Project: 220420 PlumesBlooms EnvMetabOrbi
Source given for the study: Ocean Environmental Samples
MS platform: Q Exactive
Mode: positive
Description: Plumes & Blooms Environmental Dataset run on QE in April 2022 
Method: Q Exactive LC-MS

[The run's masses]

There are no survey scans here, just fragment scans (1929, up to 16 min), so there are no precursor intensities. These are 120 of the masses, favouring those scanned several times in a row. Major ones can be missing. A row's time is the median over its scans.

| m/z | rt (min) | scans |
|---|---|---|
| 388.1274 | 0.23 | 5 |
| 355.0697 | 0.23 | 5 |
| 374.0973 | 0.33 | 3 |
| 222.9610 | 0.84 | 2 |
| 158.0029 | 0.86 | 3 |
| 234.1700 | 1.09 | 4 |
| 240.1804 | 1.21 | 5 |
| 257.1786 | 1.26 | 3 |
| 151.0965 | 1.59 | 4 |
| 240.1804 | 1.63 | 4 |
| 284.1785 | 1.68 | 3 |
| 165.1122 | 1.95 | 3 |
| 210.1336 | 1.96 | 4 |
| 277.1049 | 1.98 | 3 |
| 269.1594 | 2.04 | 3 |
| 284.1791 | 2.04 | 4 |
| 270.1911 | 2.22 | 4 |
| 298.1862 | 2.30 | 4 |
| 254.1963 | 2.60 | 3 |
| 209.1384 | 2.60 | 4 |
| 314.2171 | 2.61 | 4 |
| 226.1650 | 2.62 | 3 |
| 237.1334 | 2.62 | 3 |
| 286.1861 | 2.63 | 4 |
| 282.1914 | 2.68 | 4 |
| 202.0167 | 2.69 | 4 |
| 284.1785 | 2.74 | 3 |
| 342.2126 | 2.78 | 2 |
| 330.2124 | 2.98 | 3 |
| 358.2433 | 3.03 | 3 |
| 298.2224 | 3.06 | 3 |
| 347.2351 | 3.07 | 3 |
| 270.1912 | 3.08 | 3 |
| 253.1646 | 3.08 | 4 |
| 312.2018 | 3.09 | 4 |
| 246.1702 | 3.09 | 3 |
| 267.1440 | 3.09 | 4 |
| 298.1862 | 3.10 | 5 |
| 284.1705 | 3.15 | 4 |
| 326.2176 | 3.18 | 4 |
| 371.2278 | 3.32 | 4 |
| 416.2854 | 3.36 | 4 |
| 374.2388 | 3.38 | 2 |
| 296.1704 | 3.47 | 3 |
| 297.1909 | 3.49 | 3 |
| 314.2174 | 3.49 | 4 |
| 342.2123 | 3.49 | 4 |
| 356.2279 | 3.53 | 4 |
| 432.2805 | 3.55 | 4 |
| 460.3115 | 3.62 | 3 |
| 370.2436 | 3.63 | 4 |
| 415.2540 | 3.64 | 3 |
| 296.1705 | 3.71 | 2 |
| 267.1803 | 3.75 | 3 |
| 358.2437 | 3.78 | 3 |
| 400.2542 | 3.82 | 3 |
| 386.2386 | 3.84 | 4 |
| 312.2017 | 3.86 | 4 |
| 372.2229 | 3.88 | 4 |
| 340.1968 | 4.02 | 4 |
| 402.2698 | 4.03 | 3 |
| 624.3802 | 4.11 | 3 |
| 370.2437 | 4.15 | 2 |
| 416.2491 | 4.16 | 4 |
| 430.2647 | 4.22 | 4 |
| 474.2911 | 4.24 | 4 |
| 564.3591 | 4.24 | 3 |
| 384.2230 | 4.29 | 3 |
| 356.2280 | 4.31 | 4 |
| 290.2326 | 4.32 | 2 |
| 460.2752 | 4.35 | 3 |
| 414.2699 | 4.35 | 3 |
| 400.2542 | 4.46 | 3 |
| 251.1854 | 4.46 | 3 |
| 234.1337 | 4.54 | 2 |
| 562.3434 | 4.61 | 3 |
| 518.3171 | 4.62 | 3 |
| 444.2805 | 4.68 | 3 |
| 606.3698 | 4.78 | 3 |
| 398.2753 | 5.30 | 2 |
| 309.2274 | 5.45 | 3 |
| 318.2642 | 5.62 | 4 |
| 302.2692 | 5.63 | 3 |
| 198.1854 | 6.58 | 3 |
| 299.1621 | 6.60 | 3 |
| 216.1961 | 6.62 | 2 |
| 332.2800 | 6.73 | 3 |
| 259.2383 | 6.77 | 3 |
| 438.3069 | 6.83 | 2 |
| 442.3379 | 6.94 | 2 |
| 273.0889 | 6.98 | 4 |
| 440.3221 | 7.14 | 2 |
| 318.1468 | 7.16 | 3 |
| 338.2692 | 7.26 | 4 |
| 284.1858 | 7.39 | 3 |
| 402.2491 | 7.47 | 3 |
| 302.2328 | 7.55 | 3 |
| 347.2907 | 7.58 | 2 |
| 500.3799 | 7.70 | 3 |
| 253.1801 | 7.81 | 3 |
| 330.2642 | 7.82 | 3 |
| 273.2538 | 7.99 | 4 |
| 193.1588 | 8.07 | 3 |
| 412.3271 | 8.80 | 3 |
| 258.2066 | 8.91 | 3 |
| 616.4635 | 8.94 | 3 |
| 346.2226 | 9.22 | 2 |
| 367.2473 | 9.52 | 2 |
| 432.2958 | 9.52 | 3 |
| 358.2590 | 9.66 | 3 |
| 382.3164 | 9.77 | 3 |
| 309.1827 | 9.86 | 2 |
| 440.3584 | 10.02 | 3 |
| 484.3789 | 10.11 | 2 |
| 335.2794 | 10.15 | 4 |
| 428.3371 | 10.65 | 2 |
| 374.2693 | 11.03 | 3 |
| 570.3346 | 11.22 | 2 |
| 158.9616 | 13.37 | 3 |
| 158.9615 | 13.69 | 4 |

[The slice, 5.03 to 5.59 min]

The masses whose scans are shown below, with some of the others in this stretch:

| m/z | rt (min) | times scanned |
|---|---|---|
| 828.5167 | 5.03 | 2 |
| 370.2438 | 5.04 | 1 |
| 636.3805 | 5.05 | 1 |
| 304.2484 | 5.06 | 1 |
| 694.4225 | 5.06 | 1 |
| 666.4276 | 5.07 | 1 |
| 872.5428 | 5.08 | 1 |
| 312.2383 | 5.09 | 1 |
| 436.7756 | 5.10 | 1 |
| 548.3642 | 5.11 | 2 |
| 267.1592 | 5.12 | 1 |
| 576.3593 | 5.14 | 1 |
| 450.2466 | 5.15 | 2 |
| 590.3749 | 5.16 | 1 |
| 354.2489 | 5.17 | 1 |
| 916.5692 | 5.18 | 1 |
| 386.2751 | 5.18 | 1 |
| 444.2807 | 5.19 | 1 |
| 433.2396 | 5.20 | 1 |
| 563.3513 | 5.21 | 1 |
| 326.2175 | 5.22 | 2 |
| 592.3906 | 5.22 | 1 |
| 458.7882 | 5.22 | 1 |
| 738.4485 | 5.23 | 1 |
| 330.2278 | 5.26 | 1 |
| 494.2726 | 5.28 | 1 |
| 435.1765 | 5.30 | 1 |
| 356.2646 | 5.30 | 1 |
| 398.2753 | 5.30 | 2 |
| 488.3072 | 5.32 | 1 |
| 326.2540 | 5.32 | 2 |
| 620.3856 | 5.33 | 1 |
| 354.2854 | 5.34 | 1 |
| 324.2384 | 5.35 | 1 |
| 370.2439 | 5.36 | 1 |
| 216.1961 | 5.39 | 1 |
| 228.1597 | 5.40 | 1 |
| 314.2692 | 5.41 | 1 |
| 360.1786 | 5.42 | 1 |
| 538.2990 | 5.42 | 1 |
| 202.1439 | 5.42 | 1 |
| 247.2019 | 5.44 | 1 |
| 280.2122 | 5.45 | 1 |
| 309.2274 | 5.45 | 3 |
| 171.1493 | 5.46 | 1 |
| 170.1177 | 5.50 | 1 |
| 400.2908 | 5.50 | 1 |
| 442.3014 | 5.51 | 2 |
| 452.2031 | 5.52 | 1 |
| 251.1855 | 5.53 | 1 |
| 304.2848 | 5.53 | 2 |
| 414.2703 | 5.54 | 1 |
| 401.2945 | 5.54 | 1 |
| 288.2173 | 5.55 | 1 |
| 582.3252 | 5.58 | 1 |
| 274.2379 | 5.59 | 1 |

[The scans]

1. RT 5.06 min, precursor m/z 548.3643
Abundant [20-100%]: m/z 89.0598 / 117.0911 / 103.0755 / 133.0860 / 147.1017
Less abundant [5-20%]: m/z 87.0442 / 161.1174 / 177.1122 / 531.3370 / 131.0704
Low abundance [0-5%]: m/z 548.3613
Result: [M+NH4]+ of C24H50O12; best candidate, uncertain: COCCOCCOCCOCCOCCOCCOCCOCCOCCOCCOCCOC. (p = 0.51). Likely class: Organooxygen compounds. A better scan would help confirm this.
Candidates for C24H50O12 [M+NH4]+, with the chance of each: COCCOCCOCCOCCOCCOCCOCCOCCOCCOCCOCCOC, p=0.51 | not listed, p=0.49
Fragment ions: 87.0442 = C4H7O2+ | 89.0598 = C4H9O2+ | 103.0755 = C5H11O2+ | 117.0911 = C6H13O2+ | 131.0704 = C6H11O3+ | 147.1017 = C7H15O3+ | 161.1174 = C8H17O3+ | 177.1122 = C8H17O4+ | 531.3370 = C24H51O12+ (NH3 lost) | 548.3613 = C24H54NO12+ (precursor)

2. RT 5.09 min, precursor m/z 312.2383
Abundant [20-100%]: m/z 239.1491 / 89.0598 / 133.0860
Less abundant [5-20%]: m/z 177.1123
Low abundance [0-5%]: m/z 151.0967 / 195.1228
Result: C14H34NO6+; most likely C14H30O6 as [M+NH4]+. No structure assigned. (p = 0.98). Likely class: Organooxygen compounds.
Fragment ions: 89.0598 = C4H9O2+ | 151.0967 = C6H15O4+ | 239.1491 = C10H23O6+ (C4H11N lost)

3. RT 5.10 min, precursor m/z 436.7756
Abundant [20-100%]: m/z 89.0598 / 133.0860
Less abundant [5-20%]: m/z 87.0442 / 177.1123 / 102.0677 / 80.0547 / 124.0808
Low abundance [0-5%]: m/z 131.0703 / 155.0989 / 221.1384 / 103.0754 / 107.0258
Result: Low-mass fragments fit 89.0598 C4H9O2+, 87.0442 C4H7O2+. Often a marker: 89.0598 (polyethylene glycol unit); isomers are possible.

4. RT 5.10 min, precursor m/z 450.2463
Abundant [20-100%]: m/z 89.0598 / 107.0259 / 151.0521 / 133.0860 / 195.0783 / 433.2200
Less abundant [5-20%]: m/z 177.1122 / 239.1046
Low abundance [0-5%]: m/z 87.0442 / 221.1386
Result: [M+NH4]+ of C18H37ClO9, probably OCCOCCOCCOCCOCCOCCOCCOCCOCCCl. (p = 0.77). Likely class: Organooxygen compounds.
Candidates for C18H37ClO9 [M+NH4]+, with the chance of each: OCCOCCOCCOCCOCCOCCOCCOCCOCCCl, p=0.77 | not listed, p=0.23
Fragment ions: 87.0442 = C4H7O2+ | 89.0598 = C4H9O2+ | 107.0259 = C4H8ClO+ | 151.0521 = C6H12ClO2+ | 177.1122 = C8H17O4+ | 195.0783 = C8H16ClO3+ | 239.1046 = C10H20ClO4+ | 433.2200 = C18H38ClO9+ (NH3 lost)

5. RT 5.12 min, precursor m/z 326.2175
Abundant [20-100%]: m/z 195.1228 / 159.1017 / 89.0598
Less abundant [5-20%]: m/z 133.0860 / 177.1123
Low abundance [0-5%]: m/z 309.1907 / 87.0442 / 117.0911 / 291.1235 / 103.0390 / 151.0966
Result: Tentative composition C14H32NO7+. (p = 0.56).
Fragment ions: 87.0442 = C4H7O2+ | 89.0598 = C4H9O2+ | 159.1017 = C8H15O3+ | 177.1123 = C8H17O4+ | 195.1228 = C8H19O5+ | 309.1907 = C14H29O7+ (NH3 lost)

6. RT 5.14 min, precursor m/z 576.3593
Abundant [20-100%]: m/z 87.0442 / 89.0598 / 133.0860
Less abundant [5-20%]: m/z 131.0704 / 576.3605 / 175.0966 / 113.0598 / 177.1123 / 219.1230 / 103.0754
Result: C25H54NO13+; most likely C25H50O13 as [M+NH4]+. No structure assigned. (p = 0.96).
Candidates for C25H50O13 [M+NH4]+, with the chance of each: COCCOCCOCCOCCOCCOCCOCCOCCOCCOCCOCCC(=O)OC, p=0.05 | OCCOCCOCCOCCOCCOCCOCCOCCOCCOCCOCCOCC1CO1, p=0.05 | CCOC(=O)CCOCCOCCOCCOCCOCCOCCOCCOCCOCCOCCO, p=0.05 | COCCOCCOCCOCCOCCOCCOCCOCCOCCOCCOCCOC(C)=O, p=0.03 | not listed, p=0.82
Fragment ions: 87.0442 = C4H7O2+ | 89.0598 = C4H9O2+ | 103.0754 = C5H11O2+ | 113.0598 = C6H9O2+ | 131.0704 = C6H11O3+ | 175.0966 = C8H15O4+ | 177.1123 = C8H17O4+ | 219.1230 = C10H19O5+ | 576.3605 = C25H54NO13+ (precursor)

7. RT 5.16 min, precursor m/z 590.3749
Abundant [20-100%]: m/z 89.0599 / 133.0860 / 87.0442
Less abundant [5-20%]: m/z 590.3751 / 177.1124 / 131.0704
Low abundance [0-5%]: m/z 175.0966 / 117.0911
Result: C26H56NO13+; most likely C26H52O13 as [M+NH4]+. No structure assigned. (p = 0.95).
Candidates, with the chance of each: CC(C)(C)OC(=O)COCCOCCOCCOCCOCCOCCOCCOCCOCCOCCO as [M+NH4]+, p=0.19 | NCCOCCOCCOCCOCCOCCOCCOCCOCCOCCOCCOCCOCCO as [M+H]+, p=0.07 | CCOCCOCCOCCOCCOCCOCCOCCOCCOCCOCCOCCC(=O)OC as [M+NH4]+, p=0.05 | OCCOCCOCCOCCOCCOCCNCCOCCOCCOCCOCCOCCOCCO as [M+H]+, p=0.04 | C1COCCOCCOCCOCCOCCOCCOCCOCCOCCOCCOCCOCCO1 as [M+NH4]+, p=0.04 | not listed, p=0.61
Fragment ions: 87.0442 = C4H7O2+ | 89.0599 = C4H9O2+ | 131.0704 = C6H11O3+ | 175.0966 = C8H15O4+ | 177.1124 = C8H17O4+ | 590.3751 = C26H56NO13+ (precursor)

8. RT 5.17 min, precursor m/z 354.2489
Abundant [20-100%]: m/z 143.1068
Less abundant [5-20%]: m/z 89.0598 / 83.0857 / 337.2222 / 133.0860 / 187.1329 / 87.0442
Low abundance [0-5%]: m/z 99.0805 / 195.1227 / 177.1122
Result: C16H36NO7+; most likely C16H32O7 as [M+NH4]+. No structure assigned. (p = 0.95).
Candidates for C16H32O7 [M+NH4]+, with the chance of each: CCCCCC(=O)OCCOCCOCCOCCOCCO, p=0.11 | not listed, p=0.89
Fragment ions: 83.0857 = C6H11+ | 87.0442 = C4H7O2+ | 89.0598 = C4H9O2+ | 99.0805 = C6H11O+ | 143.1068 = C8H15O2+ | 187.1329 = C10H19O3+ | 337.2222 = C16H33O7+ (NH3 lost)

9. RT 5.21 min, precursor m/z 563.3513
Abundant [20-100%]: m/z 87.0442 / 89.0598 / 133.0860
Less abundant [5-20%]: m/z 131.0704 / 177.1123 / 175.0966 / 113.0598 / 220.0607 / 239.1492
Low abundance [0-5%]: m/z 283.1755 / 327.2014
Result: Low-mass fragments fit 131.0704 C6H11O3+, 113.0598 C6H9O2+, 89.0598 C4H9O2+, 87.0442 C4H7O2+. Often a marker: 89.0598 (polyethylene glycol unit); isomers are possible.

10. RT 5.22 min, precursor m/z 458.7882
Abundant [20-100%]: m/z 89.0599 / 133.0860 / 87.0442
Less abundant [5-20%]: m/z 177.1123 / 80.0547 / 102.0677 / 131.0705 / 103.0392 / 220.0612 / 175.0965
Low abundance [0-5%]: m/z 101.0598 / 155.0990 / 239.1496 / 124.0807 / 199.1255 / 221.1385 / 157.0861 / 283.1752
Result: Low-mass fragments fit 131.0705 C6H11O3+, 103.0392 C4H7O3+, 89.0599 C4H9O2+, 87.0442 C4H7O2+. Often a marker: 89.0599 (polyethylene glycol unit); isomers are possible.

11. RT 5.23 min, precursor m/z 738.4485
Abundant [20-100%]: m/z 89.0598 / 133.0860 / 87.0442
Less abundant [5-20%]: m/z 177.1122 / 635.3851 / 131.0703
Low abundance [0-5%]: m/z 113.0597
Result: C32H68NO17+; most likely C32H64O17 as [M+NH4]+. No structure assigned. (p = 0.92). Likely class: Organooxygen compounds.
Candidates for C32H64O17 [M+NH4]+, with the chance of each: CC(=O)OCCOCCOCCOCCOCCOCCOCCOCCOCCOCCOCCOCCOCCOCCOCCO, p=0.44 | not listed, p=0.56
Fragment ions: 87.0442 = C4H7O2+ | 89.0598 = C4H9O2+ | 131.0703 = C6H11O3+ | 177.1122 = C8H17O4+ | 635.3851 = C28H59O15+

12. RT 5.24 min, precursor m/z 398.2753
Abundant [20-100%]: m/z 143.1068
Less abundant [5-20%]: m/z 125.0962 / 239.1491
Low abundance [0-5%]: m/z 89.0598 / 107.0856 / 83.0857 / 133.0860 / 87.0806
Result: Tentative composition C18H40NO8+. (p = 0.81).
Fragment ions: 83.0857 = C6H11+ | 89.0598 = C4H9O2+ | 107.0856 = C8H11+ | 125.0962 = C8H13O+ | 143.1068 = C8H15O2+ | 239.1491 = C10H23O6+

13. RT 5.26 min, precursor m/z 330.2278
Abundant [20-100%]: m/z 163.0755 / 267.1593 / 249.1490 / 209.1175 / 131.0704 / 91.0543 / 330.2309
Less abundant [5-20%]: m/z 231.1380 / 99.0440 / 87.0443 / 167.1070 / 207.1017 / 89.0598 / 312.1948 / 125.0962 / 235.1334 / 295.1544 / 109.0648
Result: Tentative composition C17H32NO5+. (p = 0.88).
Fragment ions: 87.0443 = C4H7O2+ | 91.0543 = C7H7+ | 99.0440 = C5H7O2+ | 109.0648 = C7H9O+ | 125.0962 = C8H13O+ | 131.0704 = C6H11O3+ | 163.0755 = C10H11O2+ | 167.1070 = C10H15O2+ | 231.1380 = C15H19O2+ | 235.1334 = C14H19O3+ | 249.1490 = C15H21O3+ | 267.1593 = C15H23O4+ | 330.2309 = C17H32NO5+ (precursor)

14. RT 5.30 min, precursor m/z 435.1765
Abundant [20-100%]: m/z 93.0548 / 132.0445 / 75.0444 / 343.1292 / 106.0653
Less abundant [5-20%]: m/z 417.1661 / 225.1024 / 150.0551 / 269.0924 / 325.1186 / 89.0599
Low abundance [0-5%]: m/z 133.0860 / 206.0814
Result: C21H27N2O8+; most likely C21H26N2O8 as [M+H]+. No structure assigned. (p = 0.87). Likely class: Benzene and substituted derivatives.
Candidates for C21H26N2O8 [M+H]+, with the chance of each: O=C(Nc1ccc(Cc2ccc(NC(=O)OCC(O)CO)cc2)cc1)OCC(O)CO (in silico), p=0.20 | O=C(Nc1ccc(Cc2ccc(NC(=O)OC(CO)CO)cc2)cc1)OC(CO)CO, p=0.03 | not listed, p=0.77
Fragment ions: 75.0444 = C3H7O2+ | 89.0599 = C4H9O2+ | 93.0548 = C3H9O3+ | 106.0653 = C7H8N+ | 132.0445 = C8H6NO+ | 150.0551 = C8H8NO2+ | 225.1024 = C14H13N2O+ | 269.0924 = C15H13N2O3+ | 325.1186 = C18H17N2O4+ | 343.1292 = C18H19N2O5+ (C3H8O3 lost) | 417.1661 = C21H25N2O7+ (H2O lost)

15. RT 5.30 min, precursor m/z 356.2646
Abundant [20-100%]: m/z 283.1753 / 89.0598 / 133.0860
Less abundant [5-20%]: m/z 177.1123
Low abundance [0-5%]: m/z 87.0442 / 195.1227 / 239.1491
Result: [M+NH4]+ of C16H34O7; best candidate, uncertain: CC(C)(C)OCCOCCOCCOCCOCCOCCO. (p = 0.66). Likely class: Organooxygen compounds.
Candidates for C16H34O7 [M+NH4]+, with the chance of each: CC(C)(C)OCCOCCOCCOCCOCCOCCO, p=0.66 | CCC(C)OCCOCCOCCOCCOCCOCCO, p=0.06 | not listed, p=0.28
Fragment ions: 87.0442 = C4H7O2+ | 89.0598 = C4H9O2+ | 177.1123 = C8H17O4+ | 195.1227 = C8H19O5+ | 239.1491 = C10H23O6+ | 283.1753 = C12H27O7+ (C4H11N lost)

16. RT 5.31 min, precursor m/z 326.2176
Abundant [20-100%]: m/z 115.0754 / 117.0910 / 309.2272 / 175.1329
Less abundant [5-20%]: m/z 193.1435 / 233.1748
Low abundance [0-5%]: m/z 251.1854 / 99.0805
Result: C14H32NO7+; most likely C14H28O7 as [M+NH4]+. No structure assigned. (p = 0.87).
Fragment ions: 115.0754 = C6H11O2+ | 117.0910 = C6H13O2+ | 175.1329 = C9H19O3+ | 193.1435 = C9H21O4+ | 233.1748 = C12H25O4+ (C2H7NO3 lost)

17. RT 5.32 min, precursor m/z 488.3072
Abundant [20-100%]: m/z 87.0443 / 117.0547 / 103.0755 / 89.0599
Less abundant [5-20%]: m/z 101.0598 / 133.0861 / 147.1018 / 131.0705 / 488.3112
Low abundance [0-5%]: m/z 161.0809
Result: C21H46NO11+; most likely C21H42O11 as [M+NH4]+. No structure assigned. (p = 0.92).
Candidates, with the chance of each: OCCOCCOCCOCCOCCOCCOCCOCCOCCOCC1CO1 as [M+NH4]+, p=0.06 | COCCOCCOCCOCCOCCOCCOCCOCCOCCC(=O)OC as [M+NH4]+, p=0.06 | NCOCCOCCOCCOCCOCCOCCOCCOCCOCCOCCO as [M+H]+, p=0.05 | not listed, p=0.83
Fragment ions: 87.0443 = C4H7O2+ | 89.0599 = C4H9O2+ | 101.0598 = C5H9O2+ | 103.0755 = C5H11O2+ | 117.0547 = C5H9O3+ | 131.0705 = C6H11O3+ | 147.1018 = C7H15O3+ | 488.3112 = C21H46NO11+ (precursor)

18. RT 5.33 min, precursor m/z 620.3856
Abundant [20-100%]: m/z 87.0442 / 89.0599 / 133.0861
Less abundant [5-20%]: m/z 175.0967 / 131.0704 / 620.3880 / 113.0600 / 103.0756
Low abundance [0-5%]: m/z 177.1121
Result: C27H58NO14+; most likely C27H54O14 as [M+NH4]+. No structure assigned. (p = 0.96).
Candidates for C27H54O14 [M+NH4]+, with the chance of each: COCCOCCOCCOCCOCCOCCOCCOCCOCCOCCOCCOCCOC(C)=O, p=0.07 | CCOC(=O)CCOCCOCCOCCOCCOCCOCCOCCOCCOCCOCCOCCO, p=0.03 | not listed, p=0.90
Fragment ions: 87.0442 = C4H7O2+ | 89.0599 = C4H9O2+ | 103.0756 = C5H11O2+ | 113.0600 = C6H9O2+ | 131.0704 = C6H11O3+ | 175.0967 = C8H15O4+ | 620.3880 = C27H58NO14+ (precursor)

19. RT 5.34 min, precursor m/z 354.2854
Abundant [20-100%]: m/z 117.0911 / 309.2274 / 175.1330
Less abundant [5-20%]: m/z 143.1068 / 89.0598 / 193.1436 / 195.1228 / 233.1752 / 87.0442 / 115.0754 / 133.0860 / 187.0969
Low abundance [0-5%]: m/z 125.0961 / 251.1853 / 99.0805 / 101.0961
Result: C17H40NO6+; most likely C17H36O6 as [M+NH4]+. No structure assigned. (p = 0.95). Likely class: Organooxygen compounds.
Candidates for C17H36O6 [M+NH4]+, with the chance of each: CCOCC(C)OCC(C)OCC(C)OCC(C)OCC(C)O, p=0.43 | CCOC(C)COC(C)COC(C)COC(C)COC(C)CO, p=0.11 | CCOCCCOCCCOCCCOCCCOCCCO (in silico), p=0.03 | not listed, p=0.43
Fragment ions: 87.0442 = C4H7O2+ | 89.0598 = C4H9O2+ | 115.0754 = C6H11O2+ | 117.0911 = C6H13O2+ | 125.0961 = C8H13O+ | 143.1068 = C8H15O2+ | 175.1330 = C9H19O3+ | 187.0969 = C9H15O4+ | 193.1436 = C9H21O4+ | 195.1228 = C8H19O5+ | 251.1853 = C12H27O5+ | 309.2274 = C15H33O6+ (C2H7N lost)

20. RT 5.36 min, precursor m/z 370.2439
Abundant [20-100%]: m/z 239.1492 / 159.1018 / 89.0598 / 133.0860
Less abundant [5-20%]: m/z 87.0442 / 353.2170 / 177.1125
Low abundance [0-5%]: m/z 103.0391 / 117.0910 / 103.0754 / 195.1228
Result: Tentative composition C16H36NO8+. This spectrum alone may not be enough to confirm it. (p = 0.70).
Fragment ions: 87.0442 = C4H7O2+ | 89.0598 = C4H9O2+ | 103.0391 = C4H7O3+ | 159.1018 = C8H15O3+ | 177.1125 = C8H17O4+ | 239.1492 = C10H23O6+ | 353.2170 = C16H33O8+ (NH3 lost)

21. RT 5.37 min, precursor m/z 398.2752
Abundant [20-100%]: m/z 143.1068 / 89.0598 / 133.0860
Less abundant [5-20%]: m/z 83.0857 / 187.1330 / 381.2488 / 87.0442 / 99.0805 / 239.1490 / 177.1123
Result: C18H40NO8+; most likely C18H36O8 as [M+NH4]+. No structure assigned. (p = 1.00). Likely class: Organooxygen compounds.
Candidates for C18H36O8 [M+NH4]+, with the chance of each: CC(C)(C)C(=O)COCCOCCOCCOCCOCCOCCO (in silico), p=0.10 | CC(=O)CCCCOCCOCCOCCOCCOCCOCCO, p=0.06 | not listed, p=0.84
Fragment ions: 83.0857 = C6H11+ | 87.0442 = C4H7O2+ | 89.0598 = C4H9O2+ | 99.0805 = C6H11O+ | 143.1068 = C8H15O2+ | 177.1123 = C8H17O4+ | 187.1330 = C10H19O3+ | 239.1490 = C10H23O6+ | 381.2488 = C18H37O8+ (NH3 lost)

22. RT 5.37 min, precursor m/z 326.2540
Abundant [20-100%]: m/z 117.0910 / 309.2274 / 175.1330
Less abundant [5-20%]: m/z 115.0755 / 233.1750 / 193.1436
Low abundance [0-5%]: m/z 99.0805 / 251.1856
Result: Tentatively PPG (5), CC(O)COC(C)COC(C)COC(C)COC(C)CO or a related isomer (C15H32O6, [M+NH4]+). (p = 0.57). Likely class: Organooxygen compounds.
Candidates for C15H32O6 [M+NH4]+, with the chance of each: PPG (5), CC(O)COC(C)COC(C)COC(C)COC(C)CO, p=0.33 | OCCCOCCCOCCCOCCCOCCCO, p=0.22 | CC(O)COCC(C)OCC(C)OCC(C)OCC(C)O (in silico), p=0.06 | CC(O)COC(C)COCC(C)OCC(C)OCC(C)O, p=0.04 | CC(O)COCC(C)OC(C)COCC(C)OC(C)CO, p=0.03 | not listed, p=0.32
Fragment ions: 99.0805 = C6H11O+ | 115.0755 = C6H11O2+ | 117.0910 = C6H13O2+ | 175.1330 = C9H19O3+ | 193.1436 = C9H21O4+ | 233.1750 = C12H25O4+ | 309.2274 = C15H33O6+ (NH3 lost)

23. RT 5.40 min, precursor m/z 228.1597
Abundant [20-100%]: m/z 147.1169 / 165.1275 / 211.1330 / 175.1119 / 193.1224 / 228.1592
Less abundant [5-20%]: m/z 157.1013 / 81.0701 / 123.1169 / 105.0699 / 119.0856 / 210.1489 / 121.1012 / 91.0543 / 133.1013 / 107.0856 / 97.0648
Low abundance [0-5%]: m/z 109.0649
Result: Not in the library, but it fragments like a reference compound (NC(CCCCCC(=O)O)CCCCC(=O)O) offset by -18.0106 = -H2O. That gives C12H22NO3+. Reads as water lost: an anhydro form, or an in-source dehydration ion of the same compound. The formula is firmer than the structure.
Fragment ions: 81.0701 = C6H9+ | 91.0543 = C7H7+ | 97.0648 = C6H9O+ | 105.0699 = C8H9+ | 107.0856 = C8H11+ | 109.0649 = C7H9O+ | 119.0856 = C9H11+ | 121.1012 = C9H13+ | 123.1169 = C9H15+ | 147.1169 = C11H15+ | 157.1013 = C12H13+ | 165.1275 = C11H17O+ (CH5NO2 lost) | 175.1119 = C12H15O+ (2 H2O + NH3 lost) | 193.1224 = C12H17O2+ (H2O + NH3 lost) | 211.1330 = C12H19O3+ (NH3 lost) | 228.1592 = C12H22NO3+ (precursor)

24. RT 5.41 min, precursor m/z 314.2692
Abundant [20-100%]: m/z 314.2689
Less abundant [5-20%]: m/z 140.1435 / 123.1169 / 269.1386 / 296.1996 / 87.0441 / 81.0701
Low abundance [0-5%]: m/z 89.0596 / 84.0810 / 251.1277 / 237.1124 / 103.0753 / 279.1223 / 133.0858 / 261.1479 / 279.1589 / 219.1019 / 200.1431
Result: Composition C18H36NO3+; not identified further. (p = 0.97).
Fragment ions: 81.0701 = C6H9+ | 84.0810 = C5H10N+ | 87.0441 = C4H7O2+ | 103.0753 = C5H11O2+ | 123.1169 = C9H15+ | 140.1435 = C9H18N+ | 314.2689 = C18H36NO3+ (precursor)

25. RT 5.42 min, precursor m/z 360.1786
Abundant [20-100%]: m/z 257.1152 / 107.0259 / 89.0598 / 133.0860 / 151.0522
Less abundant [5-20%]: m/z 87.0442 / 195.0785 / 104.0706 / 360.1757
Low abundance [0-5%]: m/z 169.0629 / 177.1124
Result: Tentative composition C18H27NNaO5+. Another ion of the same compound would help confirm this. (p = 0.58).
Fragment ions: 87.0442 = C4H7O2+ | 104.0706 = C4H10NO2+ | 195.0785 = C12H12NaO+ | 257.1152 = C14H18NaO3+ | 360.1757 = C18H27NNaO5+ (precursor)

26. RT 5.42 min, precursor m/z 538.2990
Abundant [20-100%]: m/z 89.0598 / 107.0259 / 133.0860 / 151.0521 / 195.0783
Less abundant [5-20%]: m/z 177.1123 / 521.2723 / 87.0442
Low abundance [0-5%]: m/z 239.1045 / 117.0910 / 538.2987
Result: C22H49ClNO11+; most likely C22H45ClO11 as [M+NH4]+. No structure assigned. (p = 0.96). Likely class: Organooxygen compounds.
Candidates for C22H45ClO11 [M+NH4]+, with the chance of each: OCCOCCOCCOCCOCCOCCOCCOCCOCCOCCOCCCl, p=0.46 | not listed, p=0.54
Fragment ions: 87.0442 = C4H7O2+ | 89.0598 = C4H9O2+ | 107.0259 = C4H8ClO+ | 151.0521 = C6H12ClO2+ | 177.1123 = C8H17O4+ | 195.0783 = C8H16ClO3+ | 239.1045 = C10H20ClO4+ | 521.2723 = C22H46ClO11+ (NH3 lost) | 538.2987 = C22H49ClNO11+ (precursor)

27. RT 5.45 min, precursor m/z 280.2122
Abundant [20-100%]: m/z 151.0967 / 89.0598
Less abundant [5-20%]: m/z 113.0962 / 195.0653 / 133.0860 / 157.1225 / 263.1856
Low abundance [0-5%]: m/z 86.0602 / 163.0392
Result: Level 4: C13H26O5 | [M+NH4]+.
Fragment ions: 89.0598 = C4H9O2+ | 113.0962 = C7H13O+ | 151.0967 = C6H15O4+ | 263.1856 = C13H27O5+ (NH3 lost)

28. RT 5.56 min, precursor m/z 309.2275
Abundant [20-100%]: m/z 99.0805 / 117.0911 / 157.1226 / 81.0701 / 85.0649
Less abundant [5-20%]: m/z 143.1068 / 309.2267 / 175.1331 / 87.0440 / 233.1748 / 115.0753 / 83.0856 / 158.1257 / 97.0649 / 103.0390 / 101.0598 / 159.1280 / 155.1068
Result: C15H33O6+; most likely C15H32O6 as [M+H]+. No structure assigned. (p = 0.95). Likely class: Organooxygen compounds.
Candidates for C15H32O6 [M+H]+, with the chance of each: 1-[2,2-bis(2-hydroxypropoxymethyl)butoxy]propan-2-ol, CCC(COCC(C)O)(COCC(C)O)COCC(C)O, p=0.08 | 3-[2,2-bis(3-hydroxypropoxymethyl)butoxy]propan-1-ol, CCC(COCCCO)(COCCCO)COCCCO, p=0.07 | not listed, p=0.85
Fragment ions: 81.0701 = C6H9+ | 83.0856 = C6H11+ | 85.0649 = C5H9O+ | 87.0440 = C4H7O2+ | 97.0649 = C6H9O+ | 99.0805 = C6H11O+ | 101.0598 = C5H9O2+ | 103.0390 = C4H7O3+ | 115.0753 = C6H11O2+ | 117.0911 = C6H13O2+ | 143.1068 = C8H15O2+ | 155.1068 = C9H15O2+ | 157.1226 = C9H17O2+ | 175.1331 = C9H19O3+ | 233.1748 = C12H25O4+ (C3H8O2 lost) | 309.2267 = C15H33O6+ (precursor)

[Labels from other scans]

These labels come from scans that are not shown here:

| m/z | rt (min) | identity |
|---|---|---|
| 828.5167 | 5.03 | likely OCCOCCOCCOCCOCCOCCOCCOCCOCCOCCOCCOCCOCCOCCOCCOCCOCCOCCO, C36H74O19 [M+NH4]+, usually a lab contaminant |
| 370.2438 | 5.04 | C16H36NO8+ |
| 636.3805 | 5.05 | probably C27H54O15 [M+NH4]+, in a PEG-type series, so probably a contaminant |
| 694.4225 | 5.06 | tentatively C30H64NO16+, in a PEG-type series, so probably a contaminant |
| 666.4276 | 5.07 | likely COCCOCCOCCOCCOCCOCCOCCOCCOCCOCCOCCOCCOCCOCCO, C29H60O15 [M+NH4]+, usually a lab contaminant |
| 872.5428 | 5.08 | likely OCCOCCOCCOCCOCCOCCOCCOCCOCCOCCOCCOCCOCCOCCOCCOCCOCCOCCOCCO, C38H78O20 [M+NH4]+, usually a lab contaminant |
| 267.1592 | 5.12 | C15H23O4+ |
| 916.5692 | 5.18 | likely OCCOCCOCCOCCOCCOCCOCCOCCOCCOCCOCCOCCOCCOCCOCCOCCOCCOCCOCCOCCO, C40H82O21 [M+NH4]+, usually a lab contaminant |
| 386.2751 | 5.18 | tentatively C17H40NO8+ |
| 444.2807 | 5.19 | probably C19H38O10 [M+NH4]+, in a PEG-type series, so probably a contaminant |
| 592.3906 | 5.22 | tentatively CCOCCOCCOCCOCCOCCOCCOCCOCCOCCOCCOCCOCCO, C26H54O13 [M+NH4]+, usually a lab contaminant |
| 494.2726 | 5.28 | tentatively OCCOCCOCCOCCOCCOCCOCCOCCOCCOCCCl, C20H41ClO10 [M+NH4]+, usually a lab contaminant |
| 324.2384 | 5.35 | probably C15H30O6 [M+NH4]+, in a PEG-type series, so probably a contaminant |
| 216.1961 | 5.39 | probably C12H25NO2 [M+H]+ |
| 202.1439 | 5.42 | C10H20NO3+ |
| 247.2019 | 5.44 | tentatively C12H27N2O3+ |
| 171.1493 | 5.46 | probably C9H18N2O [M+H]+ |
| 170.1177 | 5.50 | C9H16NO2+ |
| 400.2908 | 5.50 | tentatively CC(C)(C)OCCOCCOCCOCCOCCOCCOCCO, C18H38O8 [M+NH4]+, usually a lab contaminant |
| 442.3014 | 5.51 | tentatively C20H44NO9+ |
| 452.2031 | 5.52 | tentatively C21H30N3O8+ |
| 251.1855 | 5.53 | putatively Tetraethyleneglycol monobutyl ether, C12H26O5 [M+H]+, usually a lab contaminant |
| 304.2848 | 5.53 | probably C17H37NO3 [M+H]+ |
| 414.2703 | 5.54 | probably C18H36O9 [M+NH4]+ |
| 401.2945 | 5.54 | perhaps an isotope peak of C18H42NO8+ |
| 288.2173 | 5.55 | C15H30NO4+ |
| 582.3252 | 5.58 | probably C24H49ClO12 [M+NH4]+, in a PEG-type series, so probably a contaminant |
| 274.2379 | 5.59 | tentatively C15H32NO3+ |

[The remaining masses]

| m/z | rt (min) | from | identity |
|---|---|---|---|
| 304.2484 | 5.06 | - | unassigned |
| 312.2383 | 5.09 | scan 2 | probably C14H30O6 [M+NH4]+, in a PEG-type series, so probably a contaminant |
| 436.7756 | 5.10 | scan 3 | unassigned |
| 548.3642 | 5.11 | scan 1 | tentatively COCCOCCOCCOCCOCCOCCOCCOCCOCCOCCOCCOC, C24H50O12 [M+NH4]+, usually a lab contaminant |
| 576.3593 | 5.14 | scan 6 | probably C25H50O13 [M+NH4]+, in a PEG-type series, so probably a contaminant |
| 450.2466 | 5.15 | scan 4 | likely OCCOCCOCCOCCOCCOCCOCCOCCOCCCl, C18H37ClO9 [M+NH4]+, usually a lab contaminant |
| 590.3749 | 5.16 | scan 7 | probably C26H52O13 [M+NH4]+, in a PEG-type series, so probably a contaminant |
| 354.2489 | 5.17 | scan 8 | probably C16H32O7 [M+NH4]+ |
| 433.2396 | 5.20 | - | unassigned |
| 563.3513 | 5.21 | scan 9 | unassigned |
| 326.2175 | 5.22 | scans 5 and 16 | probably C14H28O7 [M+NH4]+ |
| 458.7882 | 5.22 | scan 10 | unassigned |
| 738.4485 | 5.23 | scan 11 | probably C32H64O17 [M+NH4]+, in a PEG-type series, so probably a contaminant |
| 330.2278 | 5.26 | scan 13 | tentatively C17H32NO5+ |
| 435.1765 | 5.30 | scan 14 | probably C21H26N2O8 [M+H]+ |
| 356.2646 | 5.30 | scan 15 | tentatively CC(C)(C)OCCOCCOCCOCCOCCOCCO, C16H34O7 [M+NH4]+, usually a lab contaminant |
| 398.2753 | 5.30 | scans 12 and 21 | probably C18H36O8 [M+NH4]+ |
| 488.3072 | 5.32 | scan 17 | probably C21H42O11 [M+NH4]+, in a PEG-type series, so probably a contaminant |
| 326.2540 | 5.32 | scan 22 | tentatively PPG (5) or an isomer, C15H32O6 [M+NH4]+, usually a lab contaminant |
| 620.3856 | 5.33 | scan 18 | probably C27H54O14 [M+NH4]+, in a PEG-type series, so probably a contaminant |
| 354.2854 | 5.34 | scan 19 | probably C17H36O6 [M+NH4]+ |
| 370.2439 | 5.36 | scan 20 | tentatively C16H36NO8+ |
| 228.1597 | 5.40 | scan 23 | C12H22NO3+ |
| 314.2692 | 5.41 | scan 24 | C18H36NO3+ |
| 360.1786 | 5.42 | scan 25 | tentatively C18H27NNaO5+ |
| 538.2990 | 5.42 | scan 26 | probably C22H45ClO11 [M+NH4]+, in a PEG-type series, so probably a contaminant |
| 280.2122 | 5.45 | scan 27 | probably C13H26O5 [M+NH4]+, in a PEG-type series, so probably a contaminant |
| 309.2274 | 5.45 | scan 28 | probably C15H32O6 [M+H]+ |